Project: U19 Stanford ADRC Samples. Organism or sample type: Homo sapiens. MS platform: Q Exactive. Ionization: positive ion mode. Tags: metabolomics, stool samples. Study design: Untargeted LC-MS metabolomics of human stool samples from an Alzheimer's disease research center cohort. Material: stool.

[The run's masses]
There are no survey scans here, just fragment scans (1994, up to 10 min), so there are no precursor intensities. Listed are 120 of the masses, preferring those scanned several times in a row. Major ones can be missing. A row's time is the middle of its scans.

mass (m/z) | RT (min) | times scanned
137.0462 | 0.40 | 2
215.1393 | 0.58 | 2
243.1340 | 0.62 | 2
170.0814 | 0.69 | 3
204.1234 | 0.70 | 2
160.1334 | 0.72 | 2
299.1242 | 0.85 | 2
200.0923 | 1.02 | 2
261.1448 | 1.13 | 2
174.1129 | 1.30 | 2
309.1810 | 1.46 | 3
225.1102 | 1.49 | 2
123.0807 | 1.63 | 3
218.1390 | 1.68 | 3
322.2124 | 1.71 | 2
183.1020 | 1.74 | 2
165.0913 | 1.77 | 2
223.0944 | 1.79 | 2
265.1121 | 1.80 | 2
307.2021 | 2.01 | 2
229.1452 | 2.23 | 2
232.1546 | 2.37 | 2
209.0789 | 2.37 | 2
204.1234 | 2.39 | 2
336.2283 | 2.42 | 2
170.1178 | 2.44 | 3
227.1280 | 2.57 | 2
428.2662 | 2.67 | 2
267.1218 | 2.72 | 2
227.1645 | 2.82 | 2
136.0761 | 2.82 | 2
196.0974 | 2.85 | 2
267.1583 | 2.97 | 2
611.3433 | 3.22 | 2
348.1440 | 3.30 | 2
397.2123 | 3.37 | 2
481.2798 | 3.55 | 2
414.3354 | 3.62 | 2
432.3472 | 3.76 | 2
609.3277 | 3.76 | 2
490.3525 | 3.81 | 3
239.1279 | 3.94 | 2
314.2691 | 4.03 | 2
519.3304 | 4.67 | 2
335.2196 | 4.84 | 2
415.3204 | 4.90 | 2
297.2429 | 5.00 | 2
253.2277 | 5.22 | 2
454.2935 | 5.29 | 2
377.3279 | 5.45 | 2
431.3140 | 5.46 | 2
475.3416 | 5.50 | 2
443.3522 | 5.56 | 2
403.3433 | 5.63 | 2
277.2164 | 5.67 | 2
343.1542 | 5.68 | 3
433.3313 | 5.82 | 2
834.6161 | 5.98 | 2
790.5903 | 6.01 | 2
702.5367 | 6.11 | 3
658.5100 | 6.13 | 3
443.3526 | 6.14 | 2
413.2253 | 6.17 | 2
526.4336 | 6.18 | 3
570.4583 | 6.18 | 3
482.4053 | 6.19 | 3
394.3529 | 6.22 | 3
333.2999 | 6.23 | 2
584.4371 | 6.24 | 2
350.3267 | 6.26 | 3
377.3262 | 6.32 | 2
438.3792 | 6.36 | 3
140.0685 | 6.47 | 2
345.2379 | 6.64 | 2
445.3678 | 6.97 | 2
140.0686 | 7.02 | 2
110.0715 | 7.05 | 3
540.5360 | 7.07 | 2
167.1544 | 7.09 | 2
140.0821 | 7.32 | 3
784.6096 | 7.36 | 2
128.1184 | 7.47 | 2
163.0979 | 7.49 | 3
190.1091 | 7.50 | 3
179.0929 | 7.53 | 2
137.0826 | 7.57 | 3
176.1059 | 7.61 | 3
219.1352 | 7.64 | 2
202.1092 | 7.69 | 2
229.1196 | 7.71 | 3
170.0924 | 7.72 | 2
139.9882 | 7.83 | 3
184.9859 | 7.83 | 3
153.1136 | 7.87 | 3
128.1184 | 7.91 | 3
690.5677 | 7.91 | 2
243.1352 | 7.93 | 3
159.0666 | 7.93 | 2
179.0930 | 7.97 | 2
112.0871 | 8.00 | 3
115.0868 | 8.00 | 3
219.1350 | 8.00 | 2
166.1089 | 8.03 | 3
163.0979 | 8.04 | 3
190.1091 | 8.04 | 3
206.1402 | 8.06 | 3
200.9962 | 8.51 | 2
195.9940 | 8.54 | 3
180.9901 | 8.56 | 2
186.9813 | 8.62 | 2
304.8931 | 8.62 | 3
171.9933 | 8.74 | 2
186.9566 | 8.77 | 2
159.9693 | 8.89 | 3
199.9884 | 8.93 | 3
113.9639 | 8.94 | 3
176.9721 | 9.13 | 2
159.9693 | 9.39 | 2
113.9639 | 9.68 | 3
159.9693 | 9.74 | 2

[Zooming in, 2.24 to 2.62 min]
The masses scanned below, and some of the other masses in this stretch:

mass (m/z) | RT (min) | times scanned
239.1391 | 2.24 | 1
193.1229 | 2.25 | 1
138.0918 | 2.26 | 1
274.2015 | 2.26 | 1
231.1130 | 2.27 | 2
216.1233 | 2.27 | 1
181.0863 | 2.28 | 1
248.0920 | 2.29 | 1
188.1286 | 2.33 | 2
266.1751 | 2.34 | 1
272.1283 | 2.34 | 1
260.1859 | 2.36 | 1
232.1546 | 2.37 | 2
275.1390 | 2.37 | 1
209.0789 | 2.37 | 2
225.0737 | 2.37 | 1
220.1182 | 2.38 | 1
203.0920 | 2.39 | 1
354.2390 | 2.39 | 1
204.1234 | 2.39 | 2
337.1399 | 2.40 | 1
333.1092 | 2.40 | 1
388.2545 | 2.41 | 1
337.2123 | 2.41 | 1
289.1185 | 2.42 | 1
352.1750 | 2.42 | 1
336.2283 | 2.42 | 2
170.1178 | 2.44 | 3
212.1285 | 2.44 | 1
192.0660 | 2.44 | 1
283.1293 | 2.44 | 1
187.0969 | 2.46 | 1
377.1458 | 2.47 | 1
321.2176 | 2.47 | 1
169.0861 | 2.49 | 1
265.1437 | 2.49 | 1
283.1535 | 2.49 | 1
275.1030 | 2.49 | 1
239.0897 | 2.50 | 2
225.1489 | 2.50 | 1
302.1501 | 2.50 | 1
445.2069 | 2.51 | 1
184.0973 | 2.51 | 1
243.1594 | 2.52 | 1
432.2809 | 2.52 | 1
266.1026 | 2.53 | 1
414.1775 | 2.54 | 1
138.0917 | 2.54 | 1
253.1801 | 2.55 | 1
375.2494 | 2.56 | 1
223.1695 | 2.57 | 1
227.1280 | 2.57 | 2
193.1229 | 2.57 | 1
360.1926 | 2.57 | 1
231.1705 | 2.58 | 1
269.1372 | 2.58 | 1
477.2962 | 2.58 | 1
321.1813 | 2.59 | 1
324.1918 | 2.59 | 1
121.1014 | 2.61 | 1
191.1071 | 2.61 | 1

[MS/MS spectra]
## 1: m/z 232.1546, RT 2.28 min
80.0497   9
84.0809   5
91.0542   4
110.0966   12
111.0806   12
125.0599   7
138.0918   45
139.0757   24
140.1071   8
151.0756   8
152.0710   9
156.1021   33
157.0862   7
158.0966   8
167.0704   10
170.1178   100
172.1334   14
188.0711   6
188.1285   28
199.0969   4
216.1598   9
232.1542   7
The ion is C11H22NO4+.
Annotated peaks:
  80.0497 C5H6N+
  84.0809 C5H10N+ (loss of C6H12O4)
  91.0542 C7H7+
  110.0966 C7H12N+ (loss of C4H10O4)
  111.0806 C7H11O+ (loss of C4H11NO3)
  125.0599 C7H9O2+
  138.0918 C8H12NO+
  139.0757 C8H11O2+
  140.1071 C8H14NO+ (loss of C3H8O3)
  151.0756 C9H11O2+
  152.0710 C8H10NO2+
  156.1021 C8H14NO2+ (loss of C3H8O2)
  157.0862 C8H13O3+ (loss of C3H9NO)
  170.1178 C9H16NO2+ (loss of C2H6O2)
  172.1334 C9H18NO2+ (loss of C2H4O2)
  188.1285 C9H18NO3+ (loss of C2H4O)
  232.1542 C11H22NO4+ (precursor)

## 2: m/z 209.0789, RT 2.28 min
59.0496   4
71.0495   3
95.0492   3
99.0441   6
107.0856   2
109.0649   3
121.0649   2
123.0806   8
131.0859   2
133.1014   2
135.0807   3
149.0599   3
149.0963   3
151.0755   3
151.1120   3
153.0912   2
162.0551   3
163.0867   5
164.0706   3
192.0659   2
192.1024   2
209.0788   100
Fragments with one fitting formula: 123.0806 C8H11O+, 109.0649 C7H9O+, 107.0856 C8H11+, 99.0441 C5H7O2+, 95.0492 C6H7O+, 71.0495 C4H7O+, 59.0496 C3H7O+.

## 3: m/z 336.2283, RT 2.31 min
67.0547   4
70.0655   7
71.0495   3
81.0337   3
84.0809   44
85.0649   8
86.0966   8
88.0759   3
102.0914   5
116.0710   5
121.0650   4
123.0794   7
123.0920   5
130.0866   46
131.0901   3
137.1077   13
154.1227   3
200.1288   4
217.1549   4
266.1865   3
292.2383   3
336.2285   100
Ion C18H30N3O3+, likely [M+H]+ of C18H29N3O3; structure open. This scan alone may not settle the call.
Possible structures for C18H29N3O3 [M+H]+ (probability):
  CC(=O)NCCCCNCCCNC(=O)CCc1ccc(O)cc1 (in silico): 0.16
  other: 0.84
Annotated peaks:
  67.0547 C5H7+
  70.0655 C4H8N+
  71.0495 C4H7O+
  81.0337 C5H5O+
  84.0809 C5H10N+
  85.0649 C5H9O+
  86.0966 C5H12N+
  88.0759 C4H10NO+
  102.0914 C5H12NO+
  116.0710 C5H10NO2+
  121.0650 C8H9O+
  123.0794 C6H9N3+•
  123.0920 C7H11N2+
  130.0866 C6H12NO2+
  137.1077 C8H13N2+ (loss of C10H17NO3)
  154.1227 C9H16NO+ (loss of C9H14N2O2)
  200.1288 C10H18NO3+ (loss of C8H12N2)
  217.1549 C10H21N2O3+ (loss of C8H9N)
  266.1865 C14H24N3O2+ (loss of C4H6O)
  292.2383 C17H30N3O+ (loss of CO2)
  336.2285 C18H30N3O3+ (precursor)

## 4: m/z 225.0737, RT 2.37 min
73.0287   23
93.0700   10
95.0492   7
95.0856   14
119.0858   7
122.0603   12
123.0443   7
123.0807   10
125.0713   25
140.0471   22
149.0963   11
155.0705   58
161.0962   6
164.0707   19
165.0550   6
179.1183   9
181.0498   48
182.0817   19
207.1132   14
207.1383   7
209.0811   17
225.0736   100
Tentative composition C9H14NaO5+. Another ion of the same compound would help confirm this.

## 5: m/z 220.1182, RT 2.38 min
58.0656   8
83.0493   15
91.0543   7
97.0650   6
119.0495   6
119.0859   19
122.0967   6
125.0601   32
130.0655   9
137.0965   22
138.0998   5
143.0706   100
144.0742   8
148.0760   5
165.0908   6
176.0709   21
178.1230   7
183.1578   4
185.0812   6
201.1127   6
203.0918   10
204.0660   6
Ion C9H18NO5+, likely [M+NH4]+ of C9H14O5; structure open.
Annotated peaks:
  83.0493 C5H7O+ (loss of C4H11NO4)
  91.0543 C7H7+
  97.0650 C6H9O+ (loss of C3H9NO4)
  119.0495 C8H7O+
  125.0601 C7H9O2+
  143.0706 C7H11O3+ (loss of C2H7NO2)
  185.0812 C9H13O4+ (loss of H2O + NH3)
  203.0918 C9H15O5+ (loss of NH3)

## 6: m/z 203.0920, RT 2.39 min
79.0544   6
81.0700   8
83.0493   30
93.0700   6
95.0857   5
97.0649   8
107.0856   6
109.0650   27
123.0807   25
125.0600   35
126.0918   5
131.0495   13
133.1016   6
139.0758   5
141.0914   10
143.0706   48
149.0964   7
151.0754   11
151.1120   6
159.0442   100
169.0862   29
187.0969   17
Appears at about the same time as scan 5, and the two masses fit one molecule, C9H14O5, as [M+NH4]+ there and [M+H]+ here. So this ion is probably C9H15O5+.
Annotated peaks:
  79.0544 C6H7+ (loss of C3H8O5)
  81.0700 C6H9+ (loss of C3H6O5)
  83.0493 C5H7O+ (loss of C4H8O4)
  93.0700 C7H9+ (loss of C2H6O5)
  95.0857 C7H11+ (loss of C2H4O5)
  97.0649 C6H9O+ (loss of C3H6O4)
  107.0856 C8H11+ (loss of CH4O5)
  109.0650 C7H9O+ (loss of C2H6O4)
  123.0807 C8H11O+ (loss of CH4O4)
  125.0600 C7H9O2+ (loss of C2H6O3)
  131.0495 C9H7O+
  139.0758 C8H11O2+ (loss of CH2O2 + H2O)
  141.0914 C8H13O2+ (loss of CH2O3)
  143.0706 C7H11O3+ (loss of C2H4O2)

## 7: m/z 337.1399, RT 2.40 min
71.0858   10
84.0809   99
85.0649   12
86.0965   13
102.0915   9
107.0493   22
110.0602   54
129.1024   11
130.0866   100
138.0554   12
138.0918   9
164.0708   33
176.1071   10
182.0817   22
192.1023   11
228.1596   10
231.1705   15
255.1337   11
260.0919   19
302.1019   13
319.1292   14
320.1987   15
Formula only (level 4): C16H20N2O6, [M+H]+.
Annotated peaks:
  71.0858 C5H11+
  84.0809 C5H10N+
  85.0649 C5H9O+
  86.0965 C5H12N+
  102.0915 C5H12NO+
  107.0493 C7H7O+
  110.0602 C6H8NO+
  129.1024 C6H13N2O+
  130.0866 C6H12NO2+
  138.0554 C7H8NO2+ (loss of C9H13NO4)
  138.0918 C8H12NO+ (loss of C8H9NO5)
  164.0708 C9H10NO2+ (loss of C7H11NO4)
  176.1071 C11H14NO+ (loss of C5H7NO5)
  182.0817 C9H12NO3+ (loss of C7H9NO3)
  192.1023 C11H14NO2+ (loss of C5H7NO4)
  255.1337 C12H19N2O4+ (loss of C4H2O2)
  260.0919 C14H14NO4+ (loss of C2H7NO2)
  302.1019 C16H16NO5+ (loss of H2O + NH3)
  319.1292 C16H19N2O5+ (loss of H2O)

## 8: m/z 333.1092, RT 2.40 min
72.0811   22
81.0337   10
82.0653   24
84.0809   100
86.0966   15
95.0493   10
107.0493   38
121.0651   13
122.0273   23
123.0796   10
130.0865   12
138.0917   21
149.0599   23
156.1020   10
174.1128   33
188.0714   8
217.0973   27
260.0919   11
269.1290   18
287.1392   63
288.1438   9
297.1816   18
Fragments with one fitting formula: 138.0917 C8H12NO+, 130.0865 C6H12NO2+, 121.0651 C8H9O+, 107.0493 C7H7O+, 95.0493 C6H7O+, 86.0966 C5H12N+, 84.0809 C5H10N+, 82.0653 C5H8N+, 81.0337 C5H5O+, 72.0811 C4H10N+.

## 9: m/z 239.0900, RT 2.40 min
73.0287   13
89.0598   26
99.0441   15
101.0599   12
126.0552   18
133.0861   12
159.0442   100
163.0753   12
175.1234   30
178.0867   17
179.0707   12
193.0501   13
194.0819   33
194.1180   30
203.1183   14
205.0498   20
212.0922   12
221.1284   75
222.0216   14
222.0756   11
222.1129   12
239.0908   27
Fragments with one fitting formula: 133.0861 C6H13O3+, 101.0599 C5H9O2+, 99.0441 C5H7O2+, 89.0598 C4H9O2+, 73.0287 C3H5O2+.

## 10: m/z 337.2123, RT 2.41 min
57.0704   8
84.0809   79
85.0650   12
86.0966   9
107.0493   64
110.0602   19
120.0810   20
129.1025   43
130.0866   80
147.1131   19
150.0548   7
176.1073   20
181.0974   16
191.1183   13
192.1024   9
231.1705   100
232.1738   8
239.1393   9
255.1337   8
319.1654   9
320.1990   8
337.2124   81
Ion C18H29N2O4+, likely [M+H]+ of C18H28N2O4; structure open.
Possible structures for C18H28N2O4 [M+H]+ (probability):
  CCCCC(=O)NC(CCCCNCc1ccccc1O)C(=O)O (in silico): 0.19
  other: 0.81
Annotated peaks:
  57.0704 C4H9+
  84.0809 C5H10N+
  85.0650 C5H9O+
  86.0966 C5H12N+
  107.0493 C7H7O+
  110.0602 C6H8NO+
  120.0810 C8H10N+
  129.1025 C6H13N2O+
  130.0866 C6H12NO2+
  147.1131 C6H15N2O2+ (loss of C12H14O2)
  150.0548 C8H8NO2+ (loss of C10H21NO2)
  176.1073 C11H14NO+ (loss of C7H15NO3)
  181.0974 C9H13N2O2+ (loss of C9H16O2)
  191.1183 C11H15N2O+ (loss of C7H14O3)
  192.1024 C11H14NO2+ (loss of C7H15NO2)
  231.1705 C11H23N2O3+ (loss of C7H6O)
  239.1393 C12H19N2O3+ (loss of C6H10O)
  255.1337 C12H19N2O4+ (loss of C6H10)
  337.2124 C18H29N2O4+ (precursor)

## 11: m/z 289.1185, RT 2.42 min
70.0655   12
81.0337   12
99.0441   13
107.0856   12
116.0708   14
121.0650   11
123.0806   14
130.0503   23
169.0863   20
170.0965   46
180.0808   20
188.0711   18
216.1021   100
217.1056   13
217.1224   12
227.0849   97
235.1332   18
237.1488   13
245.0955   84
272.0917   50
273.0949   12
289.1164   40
Ion C15H17N2O4+, likely [M+H]+ of C15H16N2O4; structure open. Likely class: Harmala alkaloids.
Possible structures for C15H16N2O4 [M+H]+ (probability):
  O=C(O)CCC1NC(C(=O)O)Cc2c1[nH]c1ccccc21: 0.50
  O=C(O)CCC1(C(=O)O)NCCc2c1[nH]c1ccccc21: 0.05
  other: 0.45
Annotated peaks:
  70.0655 C4H8N+
  81.0337 C5H5O+
  99.0441 C5H7O2+ (loss of C10H10N2O2)
  107.0856 C8H11+ (loss of C7H6N2O4)
  116.0708 C5H10NO2+ (loss of C10H7NO2)
  121.0650 C8H9O+ (loss of C7H8N2O3)
  123.0806 C8H11O+ (loss of C7H6N2O3)
  130.0503 C5H8NO3+ (loss of C10H9NO)
  169.0863 C9H13O3+ (loss of C6H4N2O)
  170.0965 C12H12N+ (loss of C3H5NO4)
  180.0808 C13H10N+ (loss of C2H7NO4)
  188.0711 C11H10NO2+ (loss of C4H7NO2)
  216.1021 C13H14NO2+ (loss of C2H3NO2)
  217.1224 C14H17O2+ (loss of CN2O2)
  272.0917 C15H14NO4+ (loss of NH3)
  289.1164 C15H17N2O4+ (precursor)

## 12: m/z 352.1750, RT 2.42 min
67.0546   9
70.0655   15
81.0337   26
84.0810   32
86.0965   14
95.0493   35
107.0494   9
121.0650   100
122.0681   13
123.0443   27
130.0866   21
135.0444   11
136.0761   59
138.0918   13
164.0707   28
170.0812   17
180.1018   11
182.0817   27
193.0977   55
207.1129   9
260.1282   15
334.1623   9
Tentative composition C18H26NO6+.
Annotated peaks:
  67.0546 C5H7+
  70.0655 C4H8N+
  81.0337 C5H5O+
  84.0810 C5H10N+
  86.0965 C5H12N+
  95.0493 C6H7O+
  107.0494 C7H7O+
  121.0650 C8H9O+
  123.0443 C7H7O2+
  130.0866 C6H12NO2+
  135.0444 C8H7O2+
  136.0761 C8H10NO+
  138.0918 C8H12NO+
  164.0707 C9H10NO2+ (loss of C9H16O4)
  170.0812 C8H12NO3+ (loss of C10H14O3)
  180.1018 C10H14NO2+ (loss of C8H12O4)
  182.0817 C9H12NO3+ (loss of C9H14O3)
  260.1282 C15H18NO3+ (loss of C3H8O3)

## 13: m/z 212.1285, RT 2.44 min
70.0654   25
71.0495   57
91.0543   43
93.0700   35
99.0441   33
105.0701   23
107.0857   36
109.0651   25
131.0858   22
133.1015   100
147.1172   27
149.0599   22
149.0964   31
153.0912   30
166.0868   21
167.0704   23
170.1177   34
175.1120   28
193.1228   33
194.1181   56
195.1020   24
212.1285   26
The ion is C11H18NO3+.
Annotated peaks:
  70.0654 C4H8N+ (loss of C7H10O3)
  71.0495 C4H7O+ (loss of C7H11NO2)
  91.0543 C7H7+ (loss of C4H11NO3)
  93.0700 C7H9+ (loss of C4H9NO3)
  99.0441 C5H7O2+ (loss of C6H11NO)
  105.0701 C8H9+ (loss of C3H9NO3)
  107.0857 C8H11+ (loss of C3H7NO3)
  109.0651 C7H9O+ (loss of C4H9NO2)
  131.0858 C10H11+
  133.1015 C10H13+ (loss of CH5NO3)
  149.0599 C9H9O2+
  149.0964 C10H13O+ (loss of CH5NO2)
  153.0912 C9H13O2+ (loss of C2H5NO)
  166.0868 C9H12NO2+ (loss of C2H6O)
  167.0704 C9H11O3+ (loss of C2H7N)
  170.1177 C9H16NO2+ (loss of C2H2O)
  194.1181 C11H16NO2+ (loss of H2O)
  195.1020 C11H15O3+ (loss of NH3)
  212.1285 C11H18NO3+ (precursor)

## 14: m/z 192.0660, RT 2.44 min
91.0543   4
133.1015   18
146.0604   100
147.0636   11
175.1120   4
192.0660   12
Ion C10H10NO3+, likely [M+H]+ of C10H9NO3; structure open.
Possible structures for C10H9NO3 [M+H]+ (probability):
  5-hydroxyindole-3-acetic acid, O=C(O)Cc1c[nH]c2ccc(O)cc12: 0.43
  (2-oxo-2,3-dihydro-1H-indol-3-yl)acetic acid, O=C(O)CC1C(O)=Nc2ccccc21: 0.12
  other: 0.45
Annotated peaks:
  91.0543 C7H7+ (loss of C3H3NO3)
  146.0604 C9H8NO+ (loss of CH2O2)
  192.0660 C10H10NO3+ (precursor)

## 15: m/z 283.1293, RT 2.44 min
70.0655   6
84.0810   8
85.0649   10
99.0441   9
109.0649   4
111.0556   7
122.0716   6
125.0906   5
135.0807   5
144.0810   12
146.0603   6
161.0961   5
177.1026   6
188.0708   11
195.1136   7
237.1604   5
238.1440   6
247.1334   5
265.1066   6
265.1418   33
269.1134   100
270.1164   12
Tentative composition C13H19N2O5+. This spectrum alone may not be enough to confirm it.
Possible structures for C13H18N2O5 [M+H]+ (probability):
  Thr-Tyr, CC(O)C(N)C(=O)NC(Cc1ccc(O)cc1)C(=O)O: 0.26
  other: 0.74
Annotated peaks:
  70.0655 C4H8N+
  84.0810 C5H10N+ (loss of C8H9NO5)
  85.0649 C5H9O+ (loss of C8H10N2O4)
  99.0441 C5H7O2+ (loss of C8H12N2O3)
  109.0649 C7H9O+ (loss of C6H10N2O4)
  111.0556 C5H7N2O+ (loss of C8H12O4)
  135.0807 C9H11O+ (loss of C4H8N2O4)
  144.0810 C10H10N+ (loss of C3H9NO5)
  146.0603 C9H8NO+ (loss of C4H11NO4)
  161.0961 C11H13O+ (loss of C2H6N2O4)
  177.1026 C10H13N2O+ (loss of C3H6O4)
  188.0708 C11H10NO2+
  195.1136 C10H15N2O2+ (loss of C3H4O3)
  269.1134 C12H17N2O5+ (loss of CH2)

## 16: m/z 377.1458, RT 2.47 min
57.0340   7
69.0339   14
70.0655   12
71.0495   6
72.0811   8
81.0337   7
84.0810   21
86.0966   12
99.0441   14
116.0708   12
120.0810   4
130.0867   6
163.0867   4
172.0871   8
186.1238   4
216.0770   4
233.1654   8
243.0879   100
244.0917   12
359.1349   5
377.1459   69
[M+H]+ of C17H20N4O6. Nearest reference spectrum Riboflavin, Cc1cc2nc3c(=O)[nH]c(=O)nc-3n(CC(O)C(O)C(O)CO)c2cc1C; the fit is partial, so an isomer is as likely. Class: Pteridines and derivatives.
Annotated peaks:
  57.0340 C3H5O+
  69.0339 C4H5O+
  71.0495 C4H7O+
  81.0337 C5H5O+
  99.0441 C5H7O2+
  172.0871 C10H10N3+
  216.0770 C11H10N3O2+ (loss of C6H11NO4)
  243.0879 C12H11N4O2+ (loss of C5H10O4)
  359.1349 C17H19N4O5+ (loss of H2O)
  377.1459 C17H21N4O6+ (precursor)

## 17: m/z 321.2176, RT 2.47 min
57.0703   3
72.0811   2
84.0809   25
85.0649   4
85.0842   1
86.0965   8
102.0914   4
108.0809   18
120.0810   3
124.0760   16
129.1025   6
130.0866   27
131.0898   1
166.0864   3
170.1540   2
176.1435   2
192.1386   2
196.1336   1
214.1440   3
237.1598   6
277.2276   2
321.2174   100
Ion C18H29N2O3+, likely [M+H]+ of C18H28N2O3; structure open.
Annotated peaks:
  57.0703 C4H9+
  72.0811 C4H10N+
  84.0809 C5H10N+
  85.0649 C5H9O+
  86.0965 C5H12N+
  102.0914 C5H12NO+
  108.0809 C7H10N+
  120.0810 C8H10N+
  124.0760 C7H10NO+ (loss of C11H19NO2)
  129.1025 C6H13N2O+ (loss of C12H16O2)
  130.0866 C6H12NO2+ (loss of C12H17NO)
  166.0864 C9H12NO2+ (loss of C9H17NO)
  170.1540 C10H20NO+ (loss of C8H9NO2)
  176.1435 C12H18N+ (loss of C6H11NO3)
  192.1386 C12H18NO+ (loss of C6H11NO2)
  196.1336 C11H18NO2+ (loss of C7H11NO)
  214.1440 C11H20NO3+ (loss of C7H9N)
  237.1598 C13H21N2O2+ (loss of C5H8O)
  277.2276 C17H29N2O+ (loss of CO2)
  321.2174 C18H29N2O3+ (precursor)

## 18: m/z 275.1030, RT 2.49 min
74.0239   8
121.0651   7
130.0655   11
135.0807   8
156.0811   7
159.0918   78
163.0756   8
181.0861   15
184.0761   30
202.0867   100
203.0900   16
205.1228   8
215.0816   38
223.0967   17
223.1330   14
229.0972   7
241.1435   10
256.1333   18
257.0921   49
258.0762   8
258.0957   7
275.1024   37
Ion C14H15N2O4+; neutral C14H14N2O4, RDBE 9; structure open.
Annotated peaks:
  74.0239 C2H4NO2+
  121.0651 C8H9O+ (loss of C6H6N2O3)
  130.0655 C9H8N+ (loss of C5H7NO4)
  135.0807 C9H11O+ (loss of C5H4N2O3)
  156.0811 C11H10N+ (loss of C3H5NO4)
  159.0918 C10H11N2+ (loss of C4H4O4)
  163.0756 C10H11O2+ (loss of C4H4N2O2)
  181.0861 C10H13O3+ (loss of C4H2N2O)
  184.0761 C12H10NO+ (loss of C2H5NO3)
  202.0867 C12H12NO2+ (loss of C2H3NO2)
  215.0816 C12H11N2O2+ (loss of C2H4O2)
  229.0972 C13H13N2O2+ (loss of CH2O2)
  257.0921 C14H13N2O3+ (loss of H2O)
  258.0762 C14H12NO4+ (loss of NH3)
  275.1024 C14H15N2O4+ (precursor)

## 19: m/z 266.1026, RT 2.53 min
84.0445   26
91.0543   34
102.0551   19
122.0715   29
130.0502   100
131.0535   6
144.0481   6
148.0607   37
[M+H]+ of C13H15NO5. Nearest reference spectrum N-Phenylacetylglutamic acid, O=C(O)CCC(NC(=O)Cc1ccccc1)C(=O)O; the fit is partial, so an isomer is as likely. (Organic acids and derivatives > Carboxylic acids and derivatives).
Annotated peaks:
  84.0445 C4H6NO+ (loss of C9H10O4)
  91.0543 C7H7+ (loss of C6H9NO5)
  102.0551 C4H8NO2+ (loss of C9H8O3)
  130.0502 C5H8NO3+ (loss of C8H8O2)
  148.0607 C5H10NO4+ (loss of C8H6O)

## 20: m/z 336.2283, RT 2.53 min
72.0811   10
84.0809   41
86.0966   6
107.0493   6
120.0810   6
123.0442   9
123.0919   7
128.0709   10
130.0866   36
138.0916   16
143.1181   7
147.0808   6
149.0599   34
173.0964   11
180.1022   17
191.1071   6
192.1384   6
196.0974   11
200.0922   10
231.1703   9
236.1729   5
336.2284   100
Tentative composition C18H30N3O3+. Another ion of the same compound would help confirm this.
Annotated peaks:
  72.0811 C4H10N+
  84.0809 C5H10N+
  86.0966 C5H12N+
  107.0493 C7H7O+
  120.0810 C8H10N+
  123.0442 C7H7O2+
  123.0919 C7H11N2+
  128.0709 C6H10NO2+
  130.0866 C6H12NO2+
  138.0916 C8H12NO+ (loss of C10H18N2O2)
  143.1181 C7H15N2O+ (loss of C11H15NO2)
  147.0808 C10H11O+ (loss of C8H19N3O2)
  149.0599 C9H9O2+ (loss of C9H21N3O)
  173.0964 C12H13O+ (loss of C6H17N3O2)
  180.1022 C10H14NO2+ (loss of C8H16N2O)
  191.1071 C12H15O2+ (loss of C6H15N3O)
  192.1384 C12H18NO+ (loss of C6H12N2O2)
  196.0974 C10H14NO3+ (loss of C8H16N2)
  231.1703 C11H23N2O3+ (loss of C7H7N)
  336.2284 C18H30N3O3+ (precursor)

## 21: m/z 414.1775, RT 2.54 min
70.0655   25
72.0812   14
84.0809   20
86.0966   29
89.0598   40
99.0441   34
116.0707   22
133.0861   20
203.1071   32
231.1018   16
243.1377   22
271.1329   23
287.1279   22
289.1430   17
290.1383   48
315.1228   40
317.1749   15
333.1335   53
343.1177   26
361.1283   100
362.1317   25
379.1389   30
The ion is C19H28NO9+.
Annotated peaks:
  89.0598 C4H9O2+
  99.0441 C5H7O2+
  133.0861 C6H13O3+
  203.1071 C13H15O2+
  231.1018 C14H15O3+ (loss of C5H13NO6)
  243.1377 C16H19O2+ (loss of C3H9NO7)
  271.1329 C17H19O3+
  287.1279 C17H19O4+
  289.1430 C17H21O4+ (loss of C2H7NO5)
  290.1383 C16H20NO4+ (loss of C3H8O5)
  315.1228 C18H19O5+
  333.1335 C18H21O6+
  343.1177 C19H19O6+
  361.1283 C19H21O7+ (loss of 2 H2O + NH3)
  379.1389 C19H23O8+ (loss of H2O + NH3)

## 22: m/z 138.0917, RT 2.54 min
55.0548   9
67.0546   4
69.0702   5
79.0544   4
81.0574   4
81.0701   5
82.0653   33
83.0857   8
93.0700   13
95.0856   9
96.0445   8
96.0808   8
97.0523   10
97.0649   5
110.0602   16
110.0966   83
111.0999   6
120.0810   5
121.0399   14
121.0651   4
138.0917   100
Tentative composition C8H12NO+.
Annotated peaks:
  55.0548 C4H7+ (loss of C4H5NO)
  67.0546 C5H7+ (loss of C3H5NO)
  69.0702 C5H9+ (loss of C3H3NO)
  79.0544 C6H7+ (loss of C2H5NO)
  81.0701 C6H9+ (loss of C2H3NO)
  82.0653 C5H8N+ (loss of C3H4O)
  83.0857 C6H11+ (loss of C2HNO)
  93.0700 C7H9+ (loss of CH3NO)
  95.0856 C7H11+ (loss of HNCO)
  96.0445 C5H6NO+ (loss of C3H6)
  96.0808 C6H10N+ (loss of C2H2O)
  97.0649 C6H9O+ (loss of C2H3N)
  110.0602 C6H8NO+ (loss of C2H4)
  110.0966 C7H12N+ (loss of CO)
  120.0810 C8H10N+ (loss of H2O)
  121.0651 C8H9O+ (loss of NH3)
  138.0917 C8H12NO+ (precursor)

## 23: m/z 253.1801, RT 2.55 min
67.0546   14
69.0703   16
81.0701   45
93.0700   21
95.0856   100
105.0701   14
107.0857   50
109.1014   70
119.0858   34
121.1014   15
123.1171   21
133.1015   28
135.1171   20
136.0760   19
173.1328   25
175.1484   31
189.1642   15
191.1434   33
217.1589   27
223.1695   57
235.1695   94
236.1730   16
Ion C15H25O3+, likely [M+H]+ of C15H24O3; structure open.
Annotated peaks:
  67.0546 C5H7+ (loss of C10H18O3)
  69.0703 C5H9+ (loss of C10H16O3)
  81.0701 C6H9+ (loss of C9H16O3)
  93.0700 C7H9+ (loss of C8H16O3)
  95.0856 C7H11+ (loss of C8H14O3)
  105.0701 C8H9+ (loss of C7H16O3)
  107.0857 C8H11+ (loss of C7H14O3)
  109.1014 C8H13+ (loss of C7H12O3)
  119.0858 C9H11+ (loss of C6H14O3)
  121.1014 C9H13+ (loss of C6H12O3)
  123.1171 C9H15+ (loss of C6H10O3)
  133.1015 C10H13+ (loss of C5H12O3)
  135.1171 C10H15+ (loss of C5H10O3)
  173.1328 C13H17+
  175.1484 C13H19+ (loss of C2H6O3)
  189.1642 C14H21+ (loss of CH2O2 + H2O)
  191.1434 C13H19O+ (loss of C2H6O2)
  217.1589 C15H21O+ (loss of 2 H2O)
  223.1695 C14H23O2+ (loss of CH2O)
  235.1695 C15H23O2+ (loss of H2O)

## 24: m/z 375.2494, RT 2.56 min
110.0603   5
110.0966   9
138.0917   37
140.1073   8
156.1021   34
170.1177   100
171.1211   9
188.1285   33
The ion is C18H35N2O6+.
Annotated peaks:
  110.0603 C6H8NO+
  110.0966 C7H12N+
  138.0917 C8H12NO+
  140.1073 C8H14NO+
  156.1021 C8H14NO2+
  170.1177 C9H16NO2+
  188.1285 C9H18NO3+ (loss of C9H17NO3)

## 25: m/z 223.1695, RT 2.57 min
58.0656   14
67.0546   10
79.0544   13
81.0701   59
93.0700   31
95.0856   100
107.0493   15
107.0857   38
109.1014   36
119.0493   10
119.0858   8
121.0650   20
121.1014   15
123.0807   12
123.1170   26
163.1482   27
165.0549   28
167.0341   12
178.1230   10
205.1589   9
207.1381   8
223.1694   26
The ion is C14H23O2+.
Annotated peaks:
  67.0546 C5H7+ (loss of C9H16O2)
  79.0544 C6H7+ (loss of C8H16O2)
  81.0701 C6H9+ (loss of C8H14O2)
  93.0700 C7H9+ (loss of C7H14O2)
  95.0856 C7H11+ (loss of C7H12O2)
  107.0493 C7H7O+ (loss of C7H16O)
  107.0857 C8H11+ (loss of C6H12O2)
  109.1014 C8H13+ (loss of C6H10O2)
  119.0493 C8H7O+
  119.0858 C9H11+ (loss of C5H12O2)
  121.0650 C8H9O+ (loss of C6H14O)
  121.1014 C9H13+ (loss of C5H10O2)
  123.0807 C8H11O+ (loss of C6H12O)
  123.1170 C9H15+ (loss of C5H8O2)
  163.1482 C12H19+ (loss of C2H4O2)
  205.1589 C14H21O+ (loss of H2O)
  207.1381 C13H19O2+ (loss of CH4)
  223.1694 C14H23O2+ (precursor)

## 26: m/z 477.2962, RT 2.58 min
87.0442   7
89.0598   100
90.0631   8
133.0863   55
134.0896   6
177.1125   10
Fragments with one fitting formula: 133.0863 C6H13O3+, 89.0598 C4H9O2+, 87.0442 C4H7O2+.

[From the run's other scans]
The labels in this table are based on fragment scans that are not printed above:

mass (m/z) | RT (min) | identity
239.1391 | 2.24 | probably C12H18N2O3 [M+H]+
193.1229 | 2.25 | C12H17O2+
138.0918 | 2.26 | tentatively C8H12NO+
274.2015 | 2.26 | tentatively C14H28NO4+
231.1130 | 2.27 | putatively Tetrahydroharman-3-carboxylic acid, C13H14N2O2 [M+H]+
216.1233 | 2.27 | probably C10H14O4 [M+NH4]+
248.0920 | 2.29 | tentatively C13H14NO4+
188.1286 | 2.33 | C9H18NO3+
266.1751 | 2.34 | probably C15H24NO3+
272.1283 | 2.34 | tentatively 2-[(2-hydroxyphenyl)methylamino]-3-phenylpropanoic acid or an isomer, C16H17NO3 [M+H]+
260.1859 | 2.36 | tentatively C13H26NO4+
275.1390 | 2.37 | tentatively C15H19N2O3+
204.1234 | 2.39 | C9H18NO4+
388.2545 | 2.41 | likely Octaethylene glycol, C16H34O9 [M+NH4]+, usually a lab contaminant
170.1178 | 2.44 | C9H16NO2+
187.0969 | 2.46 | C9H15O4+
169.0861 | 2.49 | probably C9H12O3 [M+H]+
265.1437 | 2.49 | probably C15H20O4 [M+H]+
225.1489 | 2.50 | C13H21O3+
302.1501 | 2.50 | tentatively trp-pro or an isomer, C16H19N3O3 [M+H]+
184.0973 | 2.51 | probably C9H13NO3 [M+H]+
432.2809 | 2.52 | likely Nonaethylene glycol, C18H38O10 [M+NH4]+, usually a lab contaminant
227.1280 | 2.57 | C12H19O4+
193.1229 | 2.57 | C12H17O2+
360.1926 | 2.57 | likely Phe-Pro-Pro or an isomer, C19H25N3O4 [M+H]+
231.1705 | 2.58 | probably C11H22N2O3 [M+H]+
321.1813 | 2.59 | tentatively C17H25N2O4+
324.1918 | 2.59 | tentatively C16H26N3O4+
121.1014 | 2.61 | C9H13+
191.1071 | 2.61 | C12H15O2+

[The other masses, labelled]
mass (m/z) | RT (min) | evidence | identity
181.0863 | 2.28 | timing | probably [M+H-H2O]+ of the molecule that gives 216.1233 (C10H14O4)
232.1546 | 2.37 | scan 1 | C11H22NO4+
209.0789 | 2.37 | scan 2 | unassigned
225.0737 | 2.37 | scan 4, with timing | probably [M+Na]+ of the molecule that gives 220.1182 (C9H14O5)
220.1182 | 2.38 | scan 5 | probably C9H14O5 [M+NH4]+
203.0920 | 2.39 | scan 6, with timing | probably [M+H]+ of the molecule that gives 220.1182 (C9H14O5)
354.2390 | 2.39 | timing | probably [M+NH4]+ of the molecule that gives 337.2123 (C18H28N2O4)
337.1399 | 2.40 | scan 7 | probably C16H20N2O6 [M+H]+
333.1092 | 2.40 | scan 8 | unassigned
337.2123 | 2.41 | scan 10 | probably C18H28N2O4 [M+H]+
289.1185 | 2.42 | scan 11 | probably C15H16N2O4 [M+H]+
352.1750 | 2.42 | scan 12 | tentatively C18H26NO6+
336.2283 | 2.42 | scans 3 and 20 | probably C18H29N3O3 [M+H]+
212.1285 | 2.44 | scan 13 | C11H18NO3+
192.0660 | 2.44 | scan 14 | probably C10H9NO3 [M+H]+
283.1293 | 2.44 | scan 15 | tentatively C13H19N2O5+
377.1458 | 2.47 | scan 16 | tentatively Riboflavin or an isomer, C17H20N4O6 [M+H]+
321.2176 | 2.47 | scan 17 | probably C18H28N2O3 [M+H]+
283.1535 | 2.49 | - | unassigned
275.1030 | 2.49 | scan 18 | C14H15N2O4+
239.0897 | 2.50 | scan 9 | unassigned
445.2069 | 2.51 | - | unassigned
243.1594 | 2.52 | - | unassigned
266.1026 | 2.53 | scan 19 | tentatively N-Phenylacetylglutamic acid or an isomer, C13H15NO5 [M+H]+
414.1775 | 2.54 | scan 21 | C19H28NO9+
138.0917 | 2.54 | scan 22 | tentatively C8H12NO+
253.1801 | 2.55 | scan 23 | probably C15H24O3 [M+H]+
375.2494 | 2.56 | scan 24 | C18H35N2O6+
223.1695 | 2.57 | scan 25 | C14H23O2+
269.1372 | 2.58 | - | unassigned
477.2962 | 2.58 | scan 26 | unassigned

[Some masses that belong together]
- At 2.27 min, 2 masses probably come from one molecule, C10H14O4: 216.1233 [M+NH4]+ and 181.0863 [M+H-H2O]+.
- At 2.38 min, 3 masses probably come from one molecule, C9H14O5: 220.1182 [M+NH4]+, 203.0920 [M+H]+ and 225.0737 [M+Na]+.
- At 2.41 min, 2 masses probably come from one molecule, C18H28N2O4: 337.2123 [M+H]+ and 354.2390 [M+NH4]+.